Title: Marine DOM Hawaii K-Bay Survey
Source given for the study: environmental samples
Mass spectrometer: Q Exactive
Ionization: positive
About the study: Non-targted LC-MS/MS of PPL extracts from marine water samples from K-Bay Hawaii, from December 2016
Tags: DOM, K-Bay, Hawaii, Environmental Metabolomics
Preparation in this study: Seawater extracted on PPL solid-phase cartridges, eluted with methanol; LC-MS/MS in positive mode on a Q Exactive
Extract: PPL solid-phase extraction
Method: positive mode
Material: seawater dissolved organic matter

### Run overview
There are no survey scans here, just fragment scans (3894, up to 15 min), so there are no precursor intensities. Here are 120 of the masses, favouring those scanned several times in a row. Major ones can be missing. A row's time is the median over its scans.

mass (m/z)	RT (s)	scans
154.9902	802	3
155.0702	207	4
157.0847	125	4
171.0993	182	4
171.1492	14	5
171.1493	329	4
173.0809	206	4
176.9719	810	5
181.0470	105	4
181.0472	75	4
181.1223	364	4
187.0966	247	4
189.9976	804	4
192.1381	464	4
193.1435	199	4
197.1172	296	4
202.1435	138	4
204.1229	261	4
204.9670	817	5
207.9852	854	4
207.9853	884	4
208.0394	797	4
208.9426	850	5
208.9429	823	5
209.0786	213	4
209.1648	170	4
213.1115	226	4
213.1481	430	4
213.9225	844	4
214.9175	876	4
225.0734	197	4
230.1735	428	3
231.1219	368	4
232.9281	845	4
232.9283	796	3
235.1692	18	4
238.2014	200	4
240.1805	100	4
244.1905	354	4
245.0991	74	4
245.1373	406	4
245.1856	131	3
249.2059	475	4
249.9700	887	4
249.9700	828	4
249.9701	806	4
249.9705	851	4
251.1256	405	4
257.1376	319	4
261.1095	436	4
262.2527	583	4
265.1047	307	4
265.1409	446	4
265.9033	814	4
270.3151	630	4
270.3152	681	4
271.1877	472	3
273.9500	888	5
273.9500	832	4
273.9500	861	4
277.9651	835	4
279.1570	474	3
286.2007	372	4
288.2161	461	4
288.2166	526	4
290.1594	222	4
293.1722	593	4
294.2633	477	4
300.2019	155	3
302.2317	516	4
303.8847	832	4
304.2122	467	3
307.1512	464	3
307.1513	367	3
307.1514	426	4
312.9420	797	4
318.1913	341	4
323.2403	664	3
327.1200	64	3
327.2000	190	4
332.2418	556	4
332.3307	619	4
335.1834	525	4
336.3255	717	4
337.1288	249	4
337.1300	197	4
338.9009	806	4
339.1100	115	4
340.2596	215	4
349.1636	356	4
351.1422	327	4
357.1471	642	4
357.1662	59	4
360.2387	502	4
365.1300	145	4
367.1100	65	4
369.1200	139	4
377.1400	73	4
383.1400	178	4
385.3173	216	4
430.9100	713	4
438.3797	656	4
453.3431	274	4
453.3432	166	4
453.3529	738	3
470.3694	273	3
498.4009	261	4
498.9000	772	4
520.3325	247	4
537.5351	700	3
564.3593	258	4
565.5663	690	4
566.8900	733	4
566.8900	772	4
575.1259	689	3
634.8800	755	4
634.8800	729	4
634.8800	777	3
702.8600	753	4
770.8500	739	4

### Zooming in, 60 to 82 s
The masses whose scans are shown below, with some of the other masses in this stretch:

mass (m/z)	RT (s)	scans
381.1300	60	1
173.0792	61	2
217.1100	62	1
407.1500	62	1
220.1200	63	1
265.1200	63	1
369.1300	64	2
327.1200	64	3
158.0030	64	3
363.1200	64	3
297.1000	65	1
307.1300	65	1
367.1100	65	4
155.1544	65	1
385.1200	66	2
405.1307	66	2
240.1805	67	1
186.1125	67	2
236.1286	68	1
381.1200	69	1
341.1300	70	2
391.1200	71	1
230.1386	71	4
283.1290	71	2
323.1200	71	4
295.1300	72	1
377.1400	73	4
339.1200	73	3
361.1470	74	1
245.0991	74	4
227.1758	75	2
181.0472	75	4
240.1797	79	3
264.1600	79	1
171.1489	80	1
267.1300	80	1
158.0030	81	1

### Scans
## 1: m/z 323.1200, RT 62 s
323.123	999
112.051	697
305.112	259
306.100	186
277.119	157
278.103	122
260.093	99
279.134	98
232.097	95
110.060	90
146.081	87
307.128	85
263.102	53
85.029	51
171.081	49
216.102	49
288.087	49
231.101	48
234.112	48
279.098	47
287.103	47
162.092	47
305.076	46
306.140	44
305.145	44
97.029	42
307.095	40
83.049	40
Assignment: Low-mass fragments fit 146.081 C6H12NO3+, 97.029 C5H5O2+, 85.029 C4H5O2+, 83.049 C5H7O+. No confident formula. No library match.

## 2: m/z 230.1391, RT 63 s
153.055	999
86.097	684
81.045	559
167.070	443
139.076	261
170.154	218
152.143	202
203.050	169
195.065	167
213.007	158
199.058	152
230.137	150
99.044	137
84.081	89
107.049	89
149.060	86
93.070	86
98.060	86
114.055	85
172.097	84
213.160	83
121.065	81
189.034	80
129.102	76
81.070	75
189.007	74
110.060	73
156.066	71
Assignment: Losses from the precursor: C3H9NO2 to 139.076. Low-mass fragments fit 152.143 C10H18N+, 93.070 C7H9+, 86.097 C5H12N+, 84.081 C5H10N+, 81.045 C4H5N2+. No confident formula. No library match.

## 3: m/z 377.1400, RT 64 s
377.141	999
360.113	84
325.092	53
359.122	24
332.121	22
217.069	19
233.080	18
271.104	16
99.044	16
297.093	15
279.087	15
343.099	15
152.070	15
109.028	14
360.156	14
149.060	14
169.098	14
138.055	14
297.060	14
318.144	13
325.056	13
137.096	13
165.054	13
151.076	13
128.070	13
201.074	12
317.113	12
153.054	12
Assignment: Losses from the precursor: NH3 to 360.113. Low-mass fragments fit 99.044 C5H7O2+. No confident formula. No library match.

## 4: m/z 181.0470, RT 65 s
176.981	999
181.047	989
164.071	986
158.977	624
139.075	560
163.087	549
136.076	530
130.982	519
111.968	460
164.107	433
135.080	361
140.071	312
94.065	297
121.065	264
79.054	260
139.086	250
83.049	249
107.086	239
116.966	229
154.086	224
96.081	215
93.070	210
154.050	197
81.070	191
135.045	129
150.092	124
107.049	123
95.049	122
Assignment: Low-mass fragments fit 95.049 C6H7O+, 83.049 C5H7O+, 81.070 C6H9+, 79.054 C6H7+. No confident formula. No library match.

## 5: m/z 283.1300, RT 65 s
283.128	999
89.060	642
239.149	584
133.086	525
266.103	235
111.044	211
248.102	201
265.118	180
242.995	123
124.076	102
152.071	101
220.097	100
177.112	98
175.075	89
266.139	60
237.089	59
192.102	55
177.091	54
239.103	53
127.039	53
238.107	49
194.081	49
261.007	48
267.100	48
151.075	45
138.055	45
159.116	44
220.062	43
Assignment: Losses from the precursor: NH3 to 266.103, H2O to 265.118. Ion formula probably C13H19N2O5+.

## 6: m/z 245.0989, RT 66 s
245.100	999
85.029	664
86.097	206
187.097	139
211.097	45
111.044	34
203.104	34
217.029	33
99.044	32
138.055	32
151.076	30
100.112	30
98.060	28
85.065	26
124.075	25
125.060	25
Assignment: No confident formula. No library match.

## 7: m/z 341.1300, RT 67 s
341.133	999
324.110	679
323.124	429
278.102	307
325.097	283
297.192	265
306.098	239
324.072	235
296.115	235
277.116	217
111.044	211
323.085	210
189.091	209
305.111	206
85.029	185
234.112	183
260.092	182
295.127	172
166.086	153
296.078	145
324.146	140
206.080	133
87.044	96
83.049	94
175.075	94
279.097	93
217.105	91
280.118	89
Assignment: Reads as metal adduct ion.

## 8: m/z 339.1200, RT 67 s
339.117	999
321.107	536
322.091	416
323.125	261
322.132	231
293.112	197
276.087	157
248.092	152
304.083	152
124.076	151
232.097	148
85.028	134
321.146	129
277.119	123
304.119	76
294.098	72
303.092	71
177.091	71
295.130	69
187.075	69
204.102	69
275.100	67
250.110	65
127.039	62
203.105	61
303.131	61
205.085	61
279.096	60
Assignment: Losses from the precursor: H2O + NH3 to 304.083, CO2 to 295.130, CH3NO to 294.098. Low-mass fragments fit 85.028 C4H5O2+. Formula candidates: C15H19N2O7+, score 0.52. The first would be C15H18N2O7 as [M+H]+. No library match.

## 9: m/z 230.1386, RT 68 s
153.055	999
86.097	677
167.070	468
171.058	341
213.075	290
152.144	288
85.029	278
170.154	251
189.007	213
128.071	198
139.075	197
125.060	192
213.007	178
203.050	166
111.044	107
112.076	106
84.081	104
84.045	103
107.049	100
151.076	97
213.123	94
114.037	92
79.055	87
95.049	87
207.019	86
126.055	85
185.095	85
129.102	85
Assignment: Losses from the precursor: C3H9NO2 to 139.075, C6H10O4 to 84.081. Ion formula probably C11H20NO4+. This spectrum alone may not be enough to confirm it.
Candidates for C11H19NO4 [M+H]+, with the chance of each: 3-methyl-2-(5-oxohexanoylamino)butanoic acid, CC(=O)CCCC(=O)NC(C(=O)O)C(C)C, p=19%; 4-methyl-2-(4-oxopentanoylamino)pentanoic acid, CC(=O)CCC(=O)NC(CC(C)C)C(=O)O, p=3%; CCC(C)C(=O)C(=O)NC(C(=O)O)C(C)C (in silico), p=3%; other, p=75%

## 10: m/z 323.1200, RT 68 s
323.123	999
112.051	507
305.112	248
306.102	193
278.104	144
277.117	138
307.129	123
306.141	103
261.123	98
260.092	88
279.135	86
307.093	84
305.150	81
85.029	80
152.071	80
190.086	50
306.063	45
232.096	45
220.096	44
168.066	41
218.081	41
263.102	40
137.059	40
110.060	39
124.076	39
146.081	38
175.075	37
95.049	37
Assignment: Reads as metal adduct ion.

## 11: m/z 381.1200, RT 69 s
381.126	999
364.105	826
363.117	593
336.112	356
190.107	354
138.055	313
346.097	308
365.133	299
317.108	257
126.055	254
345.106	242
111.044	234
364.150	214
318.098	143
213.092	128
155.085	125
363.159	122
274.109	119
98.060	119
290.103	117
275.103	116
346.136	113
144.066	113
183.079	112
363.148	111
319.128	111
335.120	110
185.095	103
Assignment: Low-mass fragments fit 155.085 C12H11+, 144.066 C6H10NO3+, 98.060 C5H8NO+. No confident formula. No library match.

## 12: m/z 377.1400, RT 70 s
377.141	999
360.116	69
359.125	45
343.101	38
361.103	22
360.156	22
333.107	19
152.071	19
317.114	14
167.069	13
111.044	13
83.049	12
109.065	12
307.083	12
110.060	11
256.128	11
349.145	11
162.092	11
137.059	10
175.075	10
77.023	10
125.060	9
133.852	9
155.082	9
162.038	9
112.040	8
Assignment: Losses from the precursor: CO to 349.145. Low-mass fragments fit 125.060 C7H9O2+, 112.040 C5H6NO2+, 109.065 C7H9O+, 83.049 C5H7O+, 77.023 C2H5O3+. No confident formula. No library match.

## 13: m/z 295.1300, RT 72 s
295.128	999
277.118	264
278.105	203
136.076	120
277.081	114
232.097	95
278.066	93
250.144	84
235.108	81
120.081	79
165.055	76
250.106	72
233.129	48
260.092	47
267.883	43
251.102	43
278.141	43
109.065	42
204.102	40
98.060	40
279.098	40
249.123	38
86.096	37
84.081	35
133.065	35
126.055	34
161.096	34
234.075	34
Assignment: Losses from the precursor: NH3 to 278.105, H2O + NH3 to 260.092, C2H4O2 to 235.108. Ion formula probably C14H19N2O5+.

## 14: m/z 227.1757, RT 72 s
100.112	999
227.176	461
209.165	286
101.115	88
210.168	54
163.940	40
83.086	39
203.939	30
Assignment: Losses from the precursor: H2O to 209.165. Likely formula C12H22N2O2 ([M+H]+, ion C12H23N2O2+). This scan alone may not settle the call.
Candidates for C12H22N2O2 [M+H]+, with the chance of each: 1,8-diazacyclotetradecane-2,7-dione, O=C1CCCCC(=O)NCCCCCCN1, p=39%; other, p=61%

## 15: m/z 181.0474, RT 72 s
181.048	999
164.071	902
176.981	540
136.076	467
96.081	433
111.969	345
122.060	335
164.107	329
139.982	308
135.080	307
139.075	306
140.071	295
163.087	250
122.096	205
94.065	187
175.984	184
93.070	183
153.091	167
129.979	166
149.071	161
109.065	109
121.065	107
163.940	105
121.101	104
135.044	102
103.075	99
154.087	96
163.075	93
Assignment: Low-mass fragments fit 109.065 C7H9O+. No confident formula. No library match.

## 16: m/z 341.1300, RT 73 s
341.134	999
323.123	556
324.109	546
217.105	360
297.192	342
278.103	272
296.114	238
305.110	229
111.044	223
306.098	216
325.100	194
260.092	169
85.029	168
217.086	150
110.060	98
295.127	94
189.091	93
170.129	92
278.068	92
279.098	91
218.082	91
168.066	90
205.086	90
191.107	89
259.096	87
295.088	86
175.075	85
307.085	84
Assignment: Losses from the precursor: 2 H2O to 305.110, C2H6O to 295.088. Low-mass fragments fit 168.066 C8H10NO3+, 85.029 C4H5O2+. No confident formula. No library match.

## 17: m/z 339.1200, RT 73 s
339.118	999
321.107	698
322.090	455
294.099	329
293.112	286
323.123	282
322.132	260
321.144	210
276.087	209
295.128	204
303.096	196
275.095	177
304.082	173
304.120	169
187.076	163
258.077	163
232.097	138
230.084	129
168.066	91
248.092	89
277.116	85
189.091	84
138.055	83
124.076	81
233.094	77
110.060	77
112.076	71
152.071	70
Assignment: Losses from the precursor: H2O + NH3 to 304.082, CH3NO to 294.099. Ion formula probably C15H19N2O7+. This scan alone may not settle the call.

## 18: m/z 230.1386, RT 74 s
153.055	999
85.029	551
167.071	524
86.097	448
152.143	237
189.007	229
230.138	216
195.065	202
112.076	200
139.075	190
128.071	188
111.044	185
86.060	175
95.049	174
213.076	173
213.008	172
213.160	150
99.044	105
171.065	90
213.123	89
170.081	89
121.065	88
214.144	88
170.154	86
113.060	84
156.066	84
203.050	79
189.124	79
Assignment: Losses from the precursor: C3H9NO2 to 139.075. Ion formula probably C11H20NO4+. This spectrum alone may not be enough to confirm it.

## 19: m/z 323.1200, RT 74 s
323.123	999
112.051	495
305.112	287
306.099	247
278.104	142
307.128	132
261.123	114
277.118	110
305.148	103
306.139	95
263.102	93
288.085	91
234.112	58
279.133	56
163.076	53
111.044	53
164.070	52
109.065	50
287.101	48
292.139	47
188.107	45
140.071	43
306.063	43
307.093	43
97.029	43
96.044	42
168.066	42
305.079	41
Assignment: Low-mass fragments fit 109.065 C7H9O+, 97.029 C5H5O2+. No confident formula. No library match.

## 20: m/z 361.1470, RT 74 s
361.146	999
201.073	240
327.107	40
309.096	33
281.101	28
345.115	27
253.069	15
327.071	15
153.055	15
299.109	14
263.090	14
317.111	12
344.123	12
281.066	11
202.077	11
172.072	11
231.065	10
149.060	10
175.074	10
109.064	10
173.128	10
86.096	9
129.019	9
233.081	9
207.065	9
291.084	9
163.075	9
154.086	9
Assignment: Ion formula probably C14H26NaO9+.

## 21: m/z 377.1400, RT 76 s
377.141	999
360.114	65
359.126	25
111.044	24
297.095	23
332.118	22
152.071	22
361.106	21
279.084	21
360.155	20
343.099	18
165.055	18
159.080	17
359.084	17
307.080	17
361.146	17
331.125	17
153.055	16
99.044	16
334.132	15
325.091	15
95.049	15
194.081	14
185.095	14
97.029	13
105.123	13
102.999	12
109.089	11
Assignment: Losses from the precursor: NH3 to 360.114, CH3NO to 332.118. Low-mass fragments fit 153.055 C8H9O3+, 97.029 C5H5O2+. No confident formula. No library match.

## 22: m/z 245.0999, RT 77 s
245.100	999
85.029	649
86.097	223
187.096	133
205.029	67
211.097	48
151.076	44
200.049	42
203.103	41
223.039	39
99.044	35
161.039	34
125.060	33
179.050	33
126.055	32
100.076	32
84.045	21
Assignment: Low-mass fragments fit 86.097 C5H12N+. No confident formula. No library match.

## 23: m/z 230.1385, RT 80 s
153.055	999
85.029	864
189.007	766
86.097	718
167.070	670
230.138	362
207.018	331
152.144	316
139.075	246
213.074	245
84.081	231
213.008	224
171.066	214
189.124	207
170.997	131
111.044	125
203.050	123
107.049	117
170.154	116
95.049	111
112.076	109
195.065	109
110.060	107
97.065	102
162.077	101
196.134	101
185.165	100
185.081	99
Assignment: Losses from the precursor: C3H9N to 171.066, C5H8 to 162.077, C3H9NO2 to 139.075, C6H10O4 to 84.081. Ion formula probably C11H20NO4+. This spectrum alone may not be enough to confirm it.

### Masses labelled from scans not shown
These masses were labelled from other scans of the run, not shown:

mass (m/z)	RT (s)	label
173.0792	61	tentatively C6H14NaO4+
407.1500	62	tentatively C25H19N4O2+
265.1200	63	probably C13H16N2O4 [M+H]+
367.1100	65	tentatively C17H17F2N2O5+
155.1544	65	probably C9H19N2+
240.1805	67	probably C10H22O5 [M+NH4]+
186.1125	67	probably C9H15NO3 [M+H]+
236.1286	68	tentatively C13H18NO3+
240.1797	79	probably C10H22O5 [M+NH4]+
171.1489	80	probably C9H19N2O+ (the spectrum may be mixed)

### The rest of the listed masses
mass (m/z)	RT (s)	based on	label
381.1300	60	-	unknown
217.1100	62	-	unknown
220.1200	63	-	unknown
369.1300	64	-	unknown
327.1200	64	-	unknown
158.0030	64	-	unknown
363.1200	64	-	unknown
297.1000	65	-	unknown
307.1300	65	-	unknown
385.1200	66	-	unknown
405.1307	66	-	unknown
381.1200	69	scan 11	unknown
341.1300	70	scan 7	probably a metal adduct ion
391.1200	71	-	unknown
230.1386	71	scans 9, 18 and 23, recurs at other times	tentatively C11H20NO4+ (perhaps background, or a peak's tail)
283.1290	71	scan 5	tentatively C13H19N2O5+
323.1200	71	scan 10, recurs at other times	probably a metal adduct ion (perhaps background, or a peak's tail)
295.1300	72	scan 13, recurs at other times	tentatively C14H19N2O5+ (perhaps background, or a peak's tail)
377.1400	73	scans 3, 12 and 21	unknown
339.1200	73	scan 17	tentatively C15H19N2O7+
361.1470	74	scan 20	tentatively C14H26NaO9+
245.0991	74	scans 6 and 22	unknown
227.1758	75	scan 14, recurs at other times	probably C12H22N2O2 [M+H]+ (perhaps background, or a peak's tail)
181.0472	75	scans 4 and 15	unknown
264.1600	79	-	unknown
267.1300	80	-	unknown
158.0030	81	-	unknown